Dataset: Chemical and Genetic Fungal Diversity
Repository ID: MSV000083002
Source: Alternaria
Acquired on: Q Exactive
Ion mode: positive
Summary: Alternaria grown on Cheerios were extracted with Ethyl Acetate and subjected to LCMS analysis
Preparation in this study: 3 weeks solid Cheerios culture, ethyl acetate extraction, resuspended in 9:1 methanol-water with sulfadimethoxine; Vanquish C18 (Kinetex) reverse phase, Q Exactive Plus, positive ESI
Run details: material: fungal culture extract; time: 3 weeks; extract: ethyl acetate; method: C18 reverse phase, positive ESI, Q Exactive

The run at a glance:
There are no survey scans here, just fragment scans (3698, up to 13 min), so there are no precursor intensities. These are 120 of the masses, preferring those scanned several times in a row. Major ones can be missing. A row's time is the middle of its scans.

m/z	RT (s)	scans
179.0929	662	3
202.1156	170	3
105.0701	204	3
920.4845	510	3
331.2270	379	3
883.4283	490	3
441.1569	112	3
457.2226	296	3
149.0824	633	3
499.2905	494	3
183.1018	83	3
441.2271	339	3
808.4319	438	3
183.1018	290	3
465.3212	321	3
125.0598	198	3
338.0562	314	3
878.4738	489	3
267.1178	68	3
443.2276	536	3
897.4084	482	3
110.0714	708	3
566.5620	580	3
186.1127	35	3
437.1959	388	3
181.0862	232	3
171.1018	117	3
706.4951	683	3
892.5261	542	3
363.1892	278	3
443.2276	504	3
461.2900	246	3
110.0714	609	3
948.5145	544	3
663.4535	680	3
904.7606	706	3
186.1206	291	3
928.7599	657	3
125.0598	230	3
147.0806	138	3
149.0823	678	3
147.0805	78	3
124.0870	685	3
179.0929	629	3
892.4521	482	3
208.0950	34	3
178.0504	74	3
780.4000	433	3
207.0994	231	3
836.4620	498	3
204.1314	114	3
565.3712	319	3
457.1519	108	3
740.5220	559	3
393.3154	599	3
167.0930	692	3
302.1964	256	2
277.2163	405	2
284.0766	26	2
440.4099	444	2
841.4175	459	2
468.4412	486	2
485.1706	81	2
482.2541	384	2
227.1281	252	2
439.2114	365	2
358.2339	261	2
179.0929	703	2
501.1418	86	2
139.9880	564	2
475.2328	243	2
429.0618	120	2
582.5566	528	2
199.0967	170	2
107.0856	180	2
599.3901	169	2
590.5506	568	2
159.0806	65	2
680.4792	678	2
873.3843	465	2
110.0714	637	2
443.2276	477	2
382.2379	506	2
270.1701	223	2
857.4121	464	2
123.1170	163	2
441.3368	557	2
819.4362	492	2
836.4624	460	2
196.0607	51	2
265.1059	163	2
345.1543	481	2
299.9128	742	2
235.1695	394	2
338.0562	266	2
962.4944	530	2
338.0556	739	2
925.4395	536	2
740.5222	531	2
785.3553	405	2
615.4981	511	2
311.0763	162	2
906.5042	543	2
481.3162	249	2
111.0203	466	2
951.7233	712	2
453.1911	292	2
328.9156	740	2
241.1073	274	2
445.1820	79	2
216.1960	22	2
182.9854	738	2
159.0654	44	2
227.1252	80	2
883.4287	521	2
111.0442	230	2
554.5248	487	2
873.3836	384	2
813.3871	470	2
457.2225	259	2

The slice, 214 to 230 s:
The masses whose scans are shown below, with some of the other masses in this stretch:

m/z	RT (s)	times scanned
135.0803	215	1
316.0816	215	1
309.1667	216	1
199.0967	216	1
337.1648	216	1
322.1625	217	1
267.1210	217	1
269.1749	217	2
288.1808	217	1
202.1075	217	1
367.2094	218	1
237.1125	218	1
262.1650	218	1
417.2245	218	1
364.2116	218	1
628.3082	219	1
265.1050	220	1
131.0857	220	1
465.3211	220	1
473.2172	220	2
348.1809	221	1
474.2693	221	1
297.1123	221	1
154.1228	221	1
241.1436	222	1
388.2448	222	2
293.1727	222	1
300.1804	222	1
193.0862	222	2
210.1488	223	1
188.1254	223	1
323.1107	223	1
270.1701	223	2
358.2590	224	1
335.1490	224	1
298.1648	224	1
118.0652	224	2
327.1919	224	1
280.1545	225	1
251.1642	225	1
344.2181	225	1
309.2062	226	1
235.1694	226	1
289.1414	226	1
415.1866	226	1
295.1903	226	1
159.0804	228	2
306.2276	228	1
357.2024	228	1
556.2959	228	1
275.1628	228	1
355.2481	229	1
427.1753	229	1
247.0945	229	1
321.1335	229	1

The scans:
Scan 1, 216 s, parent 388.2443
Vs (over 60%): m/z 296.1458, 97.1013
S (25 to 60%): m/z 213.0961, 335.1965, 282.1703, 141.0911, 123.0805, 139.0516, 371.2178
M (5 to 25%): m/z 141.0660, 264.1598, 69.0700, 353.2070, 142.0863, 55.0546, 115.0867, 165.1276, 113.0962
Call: Likely formula C18H30N2O6 ([M+NH4]+, ion C18H34N3O6+).
Assigned peaks:
- 55.0546: C4H7+
- 69.0700: C5H9+
- 97.1013: C7H13+
- 113.0962: C7H13O+
- 115.0867: C5H11N2O+
- 123.0805: C8H11O+
- 141.0660: C6H9N2O2+
- 141.0911: C8H13O2+
- 142.0863: C7H12NO2+
- 165.1276: C11H17O+
- 264.1598: C15H22NO3+
- 282.1703: C15H24NO4+
- 335.1965: C18H27N2O4+
- 353.2070: C18H29N2O5+
- 371.2178: C18H31N2O6+

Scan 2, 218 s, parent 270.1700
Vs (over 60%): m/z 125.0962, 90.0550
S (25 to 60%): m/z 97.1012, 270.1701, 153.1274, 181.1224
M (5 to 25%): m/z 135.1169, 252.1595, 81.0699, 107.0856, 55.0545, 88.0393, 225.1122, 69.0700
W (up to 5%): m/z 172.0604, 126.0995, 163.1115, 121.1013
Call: The ion is C14H24NO4+. Class: Carboxylic acids and derivatives.
Assigned peaks:
- 55.0545: C4H7+
- 69.0700: C5H9+
- 81.0699: C6H9+
- 88.0393: C3H6NO2+
- 90.0550: C3H8NO2+
- 97.1012: C7H13+
- 107.0856: C8H11+
- 125.0962: C8H13O+
- 135.1169: C10H15+
- 153.1274: C10H17O+
- 172.0604: C7H10NO4+
- 181.1224: C11H17O2+
- 225.1122: C12H17O4+
- 252.1595: C14H22NO3+
- 270.1701: C14H24NO4+ (precursor)

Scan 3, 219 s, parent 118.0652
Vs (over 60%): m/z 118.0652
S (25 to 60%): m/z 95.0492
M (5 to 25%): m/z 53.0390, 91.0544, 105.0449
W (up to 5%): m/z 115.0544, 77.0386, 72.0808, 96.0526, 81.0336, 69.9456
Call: Best ion formula, uncertain: C8H8N+.

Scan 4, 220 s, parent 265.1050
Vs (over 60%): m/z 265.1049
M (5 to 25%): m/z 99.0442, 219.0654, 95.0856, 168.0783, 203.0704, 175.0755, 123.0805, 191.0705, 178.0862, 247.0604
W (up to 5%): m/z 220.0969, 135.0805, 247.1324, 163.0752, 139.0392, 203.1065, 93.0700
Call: Best ion formula, uncertain: C12H18NaO5+. Another ion of the same compound would help confirm this.
Assigned peaks:
- 93.0700: C7H9+
- 95.0856: C7H11+
- 99.0442: C5H7O2+
- 123.0805: C8H11O+
- 135.0805: C9H11O+
- 139.0392: C7H7O3+
- 163.0752: C10H11O2+
- 168.0783: C9H12O3+•
- 175.0755: C11H11O2+
- 191.0705: C11H11O3+
- 265.1049: C12H18NaO5+ (precursor)

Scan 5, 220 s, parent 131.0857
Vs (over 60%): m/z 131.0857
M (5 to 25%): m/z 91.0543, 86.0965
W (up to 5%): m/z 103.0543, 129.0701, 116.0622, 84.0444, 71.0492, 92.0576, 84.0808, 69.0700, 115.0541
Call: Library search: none. No formula scored well. Mass differences fit C2H4 to 103.0543. By mass alone: 129.0701 C10H9+, 103.0543 C8H7+, 91.0543 C7H7+. Commonly read as 91.0543 (benzyl or tropylium), though other structures fit.

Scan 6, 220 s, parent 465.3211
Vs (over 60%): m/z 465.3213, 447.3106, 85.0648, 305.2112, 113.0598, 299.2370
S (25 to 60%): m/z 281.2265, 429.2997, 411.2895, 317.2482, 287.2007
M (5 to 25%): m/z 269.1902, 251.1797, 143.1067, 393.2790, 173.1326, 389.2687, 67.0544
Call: The ion is C27H45O6+. Class: Steroids and steroid derivatives.
Assigned peaks:
- 67.0544: C5H7+
- 85.0648: C5H9O+
- 113.0598: C6H9O2+
- 143.1067: C8H15O2+
- 173.1326: C13H17+
- 251.1797: C19H23+
- 287.2007: C19H27O2+
- 299.2370: C21H31O+
- 305.2112: C19H29O3+
- 317.2482: C21H33O2+
- 389.2687: C24H37O4+
- 393.2790: C27H37O2+
- 411.2895: C27H39O3+
- 429.2997: C27H41O4+
- 447.3106: C27H43O5+
- 465.3213: C27H45O6+ (precursor)

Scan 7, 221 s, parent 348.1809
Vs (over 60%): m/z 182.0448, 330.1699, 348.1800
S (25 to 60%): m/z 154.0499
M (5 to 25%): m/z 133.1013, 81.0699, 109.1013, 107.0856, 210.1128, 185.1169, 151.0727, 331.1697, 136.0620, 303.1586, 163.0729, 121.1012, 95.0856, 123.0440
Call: Likely formula C19H25NO5 ([M+H]+, ion C19H26NO5+).
Assigned peaks:
- 81.0699: C6H9+
- 95.0856: C7H11+
- 107.0856: C8H11+
- 109.1013: C8H13+
- 123.0440: C7H7O2+
- 133.1013: C10H13+
- 154.0499: C7H8NO3+
- 182.0448: C8H8NO4+
- 185.1169: C10H17O3+
- 210.1128: C11H16NO3+
- 303.1586: C18H23O4+
- 330.1699: C19H24NO4+
- 348.1800: C19H26NO5+ (precursor)

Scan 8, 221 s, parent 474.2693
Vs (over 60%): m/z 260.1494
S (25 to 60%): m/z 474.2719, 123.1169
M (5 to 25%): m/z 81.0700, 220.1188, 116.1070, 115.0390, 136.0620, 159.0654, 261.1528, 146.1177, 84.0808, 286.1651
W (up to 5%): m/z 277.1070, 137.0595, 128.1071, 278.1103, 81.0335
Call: Likely formula C23H39NO9 ([M+H]+, ion C23H40NO9+). Class: Carboxylic acids and derivatives.
Ranked candidates for C23H39NO9 [M+H]+:
- 0.22 COC(=O)CCC(=O)OCCOCCN1C(C)(C)CC(OC(=O)CCC(=O)OC)CC1(C)C (in silico)
- 0.78 something else
Assigned peaks:
- 81.0700: C6H9+
- 84.0808: C5H10N+
- 115.0390: C5H7O3+
- 116.1070: C6H14NO+
- 123.1169: C9H15+
- 128.1071: C7H14NO+
- 137.0595: C8H9O2+
- 146.1177: C7H16NO2+
- 159.0654: C7H11O4+
- 220.1188: C9H18NO5+
- 260.1494: C12H22NO5+
- 286.1651: C14H24NO5+
- 474.2719: C23H40NO9+ (precursor)

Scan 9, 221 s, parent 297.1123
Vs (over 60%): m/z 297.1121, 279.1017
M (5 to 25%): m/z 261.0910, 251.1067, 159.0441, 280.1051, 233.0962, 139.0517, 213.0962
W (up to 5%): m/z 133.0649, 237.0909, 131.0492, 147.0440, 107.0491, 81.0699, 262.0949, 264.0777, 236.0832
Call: The ion is C18H17O4+.
Assigned peaks:
- 107.0491: C7H7O+
- 131.0492: C9H7O+
- 133.0649: C9H9O+
- 147.0440: C9H7O2+
- 159.0441: C10H7O2+
- 233.0962: C17H13O+
- 237.0909: C16H13O2+
- 251.1067: C17H15O2+
- 261.0910: C18H13O2+
- 279.1017: C18H15O3+
- 297.1121: C18H17O4+ (precursor)

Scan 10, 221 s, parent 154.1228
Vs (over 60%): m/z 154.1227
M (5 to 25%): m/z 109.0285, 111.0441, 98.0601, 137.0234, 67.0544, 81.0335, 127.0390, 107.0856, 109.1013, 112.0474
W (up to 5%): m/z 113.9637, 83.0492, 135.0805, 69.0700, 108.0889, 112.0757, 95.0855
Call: The ion is C9H16NO+.

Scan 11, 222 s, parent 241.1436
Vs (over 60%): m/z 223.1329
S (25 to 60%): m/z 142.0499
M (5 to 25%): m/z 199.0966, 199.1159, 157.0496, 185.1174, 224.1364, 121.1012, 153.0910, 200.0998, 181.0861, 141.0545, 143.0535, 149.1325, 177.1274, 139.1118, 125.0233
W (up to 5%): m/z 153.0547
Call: Likely formula C13H20O4 ([M+H]+, ion C13H21O4+).
Assigned peaks:
- 125.0233: C6H5O3+
- 139.1118: C9H15O+
- 141.0545: C7H9O3+
- 149.1325: C11H17+
- 153.0547: C8H9O3+
- 153.0910: C9H13O2+
- 157.0496: C7H9O4+
- 177.1274: C12H17O+
- 181.0861: C10H13O3+
- 185.1174: C10H17O3+
- 199.0966: C10H15O4+
- 223.1329: C13H19O3+

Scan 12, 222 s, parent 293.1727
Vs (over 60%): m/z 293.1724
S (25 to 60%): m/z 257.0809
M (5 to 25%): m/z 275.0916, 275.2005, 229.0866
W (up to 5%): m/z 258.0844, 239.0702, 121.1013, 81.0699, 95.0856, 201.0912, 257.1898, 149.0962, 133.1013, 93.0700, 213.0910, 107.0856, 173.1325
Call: Likely formula C15H26O4 ([M+Na]+, ion C15H26NaO4+).

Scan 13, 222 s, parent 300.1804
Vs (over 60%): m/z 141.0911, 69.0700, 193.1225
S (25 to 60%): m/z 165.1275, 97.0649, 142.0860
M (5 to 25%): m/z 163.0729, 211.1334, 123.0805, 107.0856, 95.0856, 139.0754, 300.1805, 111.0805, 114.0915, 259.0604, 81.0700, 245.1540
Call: The ion is C15H26NO5+.
Assigned peaks:
- 69.0700: C5H9+
- 81.0700: C6H9+
- 95.0856: C7H11+
- 97.0649: C6H9O+
- 107.0856: C8H11+
- 111.0805: C7H11O+
- 114.0915: C6H12NO+
- 123.0805: C8H11O+
- 139.0754: C8H11O2+
- 141.0911: C8H13O2+
- 142.0860: C7H12NO2+
- 165.1275: C11H17O+
- 193.1225: C12H17O2+
- 211.1334: C12H19O3+
- 300.1805: C15H26NO5+ (precursor)

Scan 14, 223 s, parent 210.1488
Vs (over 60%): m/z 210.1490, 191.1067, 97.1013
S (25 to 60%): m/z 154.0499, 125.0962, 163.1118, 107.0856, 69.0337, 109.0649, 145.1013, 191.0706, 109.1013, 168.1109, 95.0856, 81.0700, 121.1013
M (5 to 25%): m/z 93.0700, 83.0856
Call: Best ion formula, uncertain: C12H20NO2+.
Assigned peaks:
- 69.0337: C4H5O+
- 81.0700: C6H9+
- 83.0856: C6H11+
- 93.0700: C7H9+
- 95.0856: C7H11+
- 97.1013: C7H13+
- 107.0856: C8H11+
- 109.0649: C7H9O+
- 109.1013: C8H13+
- 125.0962: C8H13O+
- 145.1013: C11H13+
- 163.1118: C11H15O+
- 210.1490: C12H20NO2+ (precursor)

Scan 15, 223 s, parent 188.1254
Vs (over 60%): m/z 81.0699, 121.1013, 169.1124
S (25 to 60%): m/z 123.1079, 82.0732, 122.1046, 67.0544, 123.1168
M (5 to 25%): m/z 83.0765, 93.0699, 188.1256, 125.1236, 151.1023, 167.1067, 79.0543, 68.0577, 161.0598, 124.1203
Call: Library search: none. No formula scored well.

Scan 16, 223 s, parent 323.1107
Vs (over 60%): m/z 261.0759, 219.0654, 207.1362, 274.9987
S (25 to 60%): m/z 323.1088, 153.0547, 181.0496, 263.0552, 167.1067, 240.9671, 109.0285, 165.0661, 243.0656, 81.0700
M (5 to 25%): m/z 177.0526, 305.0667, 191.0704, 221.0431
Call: Likely formula C14H20O7 ([M+Na]+, ion C14H20NaO7+). A better scan would help confirm this.
Assigned peaks:
- 81.0700: C6H9+
- 109.0285: C6H5O2+
- 153.0547: C8H9O3+
- 167.1067: C10H15O2+
- 177.0526: C8H10NaO3+
- 181.0496: C9H9O4+
- 191.0704: C11H11O3+
- 207.1362: C11H20NaO2+
- 219.0654: C12H11O4+
- 221.0431: C9H10NaO5+
- 323.1088: C14H20NaO7+ (precursor)

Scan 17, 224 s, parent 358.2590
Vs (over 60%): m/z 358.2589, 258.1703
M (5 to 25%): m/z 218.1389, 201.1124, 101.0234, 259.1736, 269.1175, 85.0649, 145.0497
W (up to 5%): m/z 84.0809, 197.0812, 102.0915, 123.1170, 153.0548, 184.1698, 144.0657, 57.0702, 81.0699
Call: Likely formula C19H35NO5 ([M+H]+, ion C19H36NO5+).
Ranked candidates for C19H35NO5 [M+H]+:
- 0.20 CCCCOC(=O)CCC(=O)OCCN1C(C)(C)CC(O)CC1(C)C (in silico)
- 0.03 CC(C)COC(=O)CCC(=O)OCCN1C(C)(C)CC(O)CC1(C)C (in silico)
- 0.77 something else
Assigned peaks:
- 84.0809: C5H10N+
- 85.0649: C5H9O+
- 101.0234: C4H5O3+
- 102.0915: C5H12NO+
- 123.1170: C9H15+
- 145.0497: C6H9O4+
- 153.0548: C8H9O3+
- 201.1124: C10H17O4+
- 218.1389: C10H20NO4+
- 258.1703: C13H24NO4+
- 358.2589: C19H36NO5+ (precursor)

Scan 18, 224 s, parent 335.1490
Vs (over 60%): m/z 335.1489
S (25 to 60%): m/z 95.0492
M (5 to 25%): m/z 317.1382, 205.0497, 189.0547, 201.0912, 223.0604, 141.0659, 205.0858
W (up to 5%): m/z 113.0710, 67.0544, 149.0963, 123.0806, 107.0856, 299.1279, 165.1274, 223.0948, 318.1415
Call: Likely formula C18H22O6 ([M+H]+, ion C18H23O6+).
Assigned peaks:
- 67.0544: C5H7+
- 95.0492: C6H7O+
- 107.0856: C8H11+
- 123.0806: C8H11O+
- 149.0963: C10H13O+
- 165.1274: C11H17O+
- 189.0547: C11H9O3+
- 201.0912: C13H13O2+
- 205.0497: C11H9O4+
- 205.0858: C12H13O3+
- 223.0604: C11H11O5+
- 299.1279: C18H19O4+
- 317.1382: C18H21O5+
- 335.1489: C18H23O6+ (precursor)

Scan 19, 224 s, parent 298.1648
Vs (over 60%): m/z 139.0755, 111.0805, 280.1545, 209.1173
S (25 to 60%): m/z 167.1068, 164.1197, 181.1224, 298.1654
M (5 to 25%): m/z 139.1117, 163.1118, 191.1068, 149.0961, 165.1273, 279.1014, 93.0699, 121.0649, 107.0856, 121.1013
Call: Best ion formula, uncertain: C15H24NO5+.
Assigned peaks:
- 93.0699: C7H9+
- 107.0856: C8H11+
- 111.0805: C7H11O+
- 121.0649: C8H9O+
- 139.0755: C8H11O2+
- 139.1117: C9H15O+
- 149.0961: C10H13O+
- 163.1118: C11H15O+
- 164.1197: C11H16O+•
- 165.1273: C11H17O+
- 167.1068: C10H15O2+
- 181.1224: C11H17O2+
- 191.1068: C12H15O2+
- 209.1173: C12H17O3+
- 280.1545: C15H22NO4+
- 298.1654: C15H24NO5+ (precursor)

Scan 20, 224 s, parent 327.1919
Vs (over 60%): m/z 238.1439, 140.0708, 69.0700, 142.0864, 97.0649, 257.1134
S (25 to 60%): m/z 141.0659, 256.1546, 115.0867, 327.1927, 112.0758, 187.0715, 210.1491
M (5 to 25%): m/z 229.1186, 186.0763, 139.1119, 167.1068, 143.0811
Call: Best ion formula, uncertain: C16H27N2O5+. Another ion of the same compound would help confirm this.
Assigned peaks:
- 69.0700: C5H9+
- 97.0649: C6H9O+
- 112.0758: C6H10NO+
- 115.0867: C5H11N2O+
- 139.1119: C9H15O+
- 140.0708: C7H10NO2+
- 141.0659: C6H9N2O2+
- 142.0864: C7H12NO2+
- 143.0811: C6H11N2O2+
- 167.1068: C10H15O2+
- 186.0763: C8H12NO4+
- 187.0715: C7H11N2O4+
- 210.1491: C12H20NO2+
- 229.1186: C10H17N2O4+
- 238.1439: C13H20NO3+
- 256.1546: C13H22NO4+
- 257.1134: C11H17N2O5+
- 327.1927: C16H27N2O5+ (precursor)

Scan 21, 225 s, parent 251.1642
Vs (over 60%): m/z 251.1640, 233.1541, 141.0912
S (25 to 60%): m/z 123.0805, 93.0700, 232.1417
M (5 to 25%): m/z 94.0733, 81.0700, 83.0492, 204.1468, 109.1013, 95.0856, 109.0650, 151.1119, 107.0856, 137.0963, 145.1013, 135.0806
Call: The ion is C15H23O3+.
Assigned peaks:
- 81.0700: C6H9+
- 83.0492: C5H7O+
- 93.0700: C7H9+
- 95.0856: C7H11+
- 107.0856: C8H11+
- 109.0650: C7H9O+
- 109.1013: C8H13+
- 123.0805: C8H11O+
- 135.0806: C9H11O+
- 137.0963: C9H13O+
- 141.0912: C8H13O2+
- 145.1013: C11H13+
- 151.1119: C10H15O+
- 233.1541: C15H21O2+
- 251.1640: C15H23O3+ (precursor)

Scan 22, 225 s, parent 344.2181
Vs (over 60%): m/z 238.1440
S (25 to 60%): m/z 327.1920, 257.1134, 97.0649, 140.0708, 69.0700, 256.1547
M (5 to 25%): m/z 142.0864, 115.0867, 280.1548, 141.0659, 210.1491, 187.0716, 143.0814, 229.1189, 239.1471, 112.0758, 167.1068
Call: Likely formula C16H26N2O5 ([M+NH4]+, ion C16H30N3O5+).
Assigned peaks:
- 69.0700: C5H9+
- 97.0649: C6H9O+
- 112.0758: C6H10NO+
- 115.0867: C5H11N2O+
- 140.0708: C7H10NO2+
- 141.0659: C6H9N2O2+
- 142.0864: C7H12NO2+
- 143.0814: C6H11N2O2+
- 167.1068: C10H15O2+
- 187.0716: C7H11N2O4+
- 210.1491: C12H20NO2+
- 229.1189: C10H17N2O4+
- 238.1440: C13H20NO3+
- 256.1547: C13H22NO4+
- 257.1134: C11H17N2O5+
- 280.1548: C15H22NO4+
- 327.1920: C16H27N2O5+

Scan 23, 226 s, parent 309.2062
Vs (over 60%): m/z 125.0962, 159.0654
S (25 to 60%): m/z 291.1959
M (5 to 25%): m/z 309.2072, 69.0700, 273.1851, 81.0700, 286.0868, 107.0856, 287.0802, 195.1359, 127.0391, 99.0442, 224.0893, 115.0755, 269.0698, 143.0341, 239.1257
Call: The ion is C18H29O4+.
Assigned peaks:
- 69.0700: C5H9+
- 81.0700: C6H9+
- 99.0442: C5H7O2+
- 107.0856: C8H11+
- 115.0755: C6H11O2+
- 125.0962: C8H13O+
- 127.0391: C6H7O3+
- 143.0341: C6H7O4+
- 159.0654: C7H11O4+
- 273.1851: C18H25O2+
- 291.1959: C18H27O3+
- 309.2072: C18H29O4+ (precursor)

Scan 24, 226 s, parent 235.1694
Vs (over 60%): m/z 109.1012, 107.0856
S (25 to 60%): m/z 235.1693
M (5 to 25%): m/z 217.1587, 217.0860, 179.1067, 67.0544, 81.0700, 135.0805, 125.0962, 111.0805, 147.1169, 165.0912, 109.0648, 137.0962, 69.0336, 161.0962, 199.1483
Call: The ion is C15H23O2+. A better scan would help confirm this.
Assigned peaks:
- 67.0544: C5H7+
- 69.0336: C4H5O+
- 81.0700: C6H9+
- 107.0856: C8H11+
- 109.0648: C7H9O+
- 109.1012: C8H13+
- 111.0805: C7H11O+
- 125.0962: C8H13O+
- 135.0805: C9H11O+
- 137.0962: C9H13O+
- 147.1169: C11H15+
- 161.0962: C11H13O+
- 165.0912: C10H13O2+
- 179.1067: C11H15O2+
- 199.1483: C15H19+
- 217.1587: C15H21O+
- 235.1693: C15H23O2+ (precursor)

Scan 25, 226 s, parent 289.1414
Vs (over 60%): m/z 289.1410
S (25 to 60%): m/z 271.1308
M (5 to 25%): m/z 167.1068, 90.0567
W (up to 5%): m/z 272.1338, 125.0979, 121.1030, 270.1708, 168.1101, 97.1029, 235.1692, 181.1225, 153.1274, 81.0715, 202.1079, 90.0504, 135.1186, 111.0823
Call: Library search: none. No formula scored well. Mass differences fit H2O to 271.1308. By mass alone: 167.1068 C10H15O2+.

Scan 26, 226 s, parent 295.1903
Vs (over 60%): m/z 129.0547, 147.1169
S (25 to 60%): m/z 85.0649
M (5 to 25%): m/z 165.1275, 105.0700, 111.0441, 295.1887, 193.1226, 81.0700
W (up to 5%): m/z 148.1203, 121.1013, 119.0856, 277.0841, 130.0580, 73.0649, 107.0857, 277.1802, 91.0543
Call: Likely formula C17H26O4 ([M+H]+, ion C17H27O4+).
Assigned peaks:
- 81.0700: C6H9+
- 85.0649: C5H9O+
- 105.0700: C8H9+
- 111.0441: C6H7O2+
- 129.0547: C6H9O3+
- 147.1169: C11H15+
- 165.1275: C11H17O+
- 193.1226: C12H17O2+
- 295.1887: C17H27O4+ (precursor)

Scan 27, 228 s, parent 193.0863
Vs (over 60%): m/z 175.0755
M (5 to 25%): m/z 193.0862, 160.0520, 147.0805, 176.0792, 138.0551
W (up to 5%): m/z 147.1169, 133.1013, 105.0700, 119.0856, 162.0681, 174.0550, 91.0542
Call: The ion is C11H13O3+.
Assigned peaks:
- 147.0805: C10H11O+
- 160.0520: C10H8O2+•
- 175.0755: C11H11O2+
- 193.0862: C11H13O3+ (precursor)

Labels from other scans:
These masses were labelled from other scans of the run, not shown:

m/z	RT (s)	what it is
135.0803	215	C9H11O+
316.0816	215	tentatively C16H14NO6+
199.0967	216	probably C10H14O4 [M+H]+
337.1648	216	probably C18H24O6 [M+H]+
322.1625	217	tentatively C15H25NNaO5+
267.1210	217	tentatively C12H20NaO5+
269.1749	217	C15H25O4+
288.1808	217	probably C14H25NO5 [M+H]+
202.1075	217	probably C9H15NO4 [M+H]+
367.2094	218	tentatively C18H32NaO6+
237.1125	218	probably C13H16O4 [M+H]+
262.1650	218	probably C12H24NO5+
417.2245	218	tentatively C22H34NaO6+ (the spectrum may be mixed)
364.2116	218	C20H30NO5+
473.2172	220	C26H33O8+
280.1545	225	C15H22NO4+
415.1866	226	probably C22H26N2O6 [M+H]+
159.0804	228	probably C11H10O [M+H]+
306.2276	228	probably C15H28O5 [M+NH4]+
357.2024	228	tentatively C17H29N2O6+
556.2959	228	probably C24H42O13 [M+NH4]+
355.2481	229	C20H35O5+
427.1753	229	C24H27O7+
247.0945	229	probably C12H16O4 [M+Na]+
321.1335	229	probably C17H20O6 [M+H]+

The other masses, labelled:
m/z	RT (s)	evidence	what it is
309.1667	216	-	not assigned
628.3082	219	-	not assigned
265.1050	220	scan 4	tentatively C12H18NaO5+
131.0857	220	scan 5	not assigned
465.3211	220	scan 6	C27H45O6+
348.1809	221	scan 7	probably C19H25NO5 [M+H]+
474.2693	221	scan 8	probably C23H39NO9 [M+H]+
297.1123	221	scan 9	C18H17O4+
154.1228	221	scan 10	probably C9H16NO+
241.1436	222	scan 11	probably C13H20O4 [M+H]+
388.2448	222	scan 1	probably C18H30N2O6 [M+NH4]+
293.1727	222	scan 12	probably C15H26O4 [M+Na]+
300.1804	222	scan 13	C15H26NO5+
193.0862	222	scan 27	C11H13O3+
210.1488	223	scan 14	tentatively C12H20NO2+
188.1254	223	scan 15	not assigned
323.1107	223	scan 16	probably C14H20O7 [M+Na]+
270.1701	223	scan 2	C14H24NO4+
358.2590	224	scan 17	probably C19H35NO5 [M+H]+
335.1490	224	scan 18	probably C18H22O6 [M+H]+
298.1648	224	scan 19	tentatively C15H24NO5+
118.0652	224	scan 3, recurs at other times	tentatively C8H8N+ (perhaps background, or a peak's tail)
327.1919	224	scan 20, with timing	probably [M+H]+ of the molecule that gives 344.2181 (C16H26N2O5)
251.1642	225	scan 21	C15H23O3+
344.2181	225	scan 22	probably C16H26N2O5 [M+NH4]+
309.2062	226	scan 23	C18H29O4+
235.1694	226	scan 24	probably C15H23O2+
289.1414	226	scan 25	not assigned
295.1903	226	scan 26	probably C17H26O4 [M+H]+
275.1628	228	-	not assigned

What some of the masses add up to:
- At 225 s, 2 masses probably come from one molecule, C16H26N2O5: 344.2181 [M+NH4]+ and 327.1919 [M+H]+.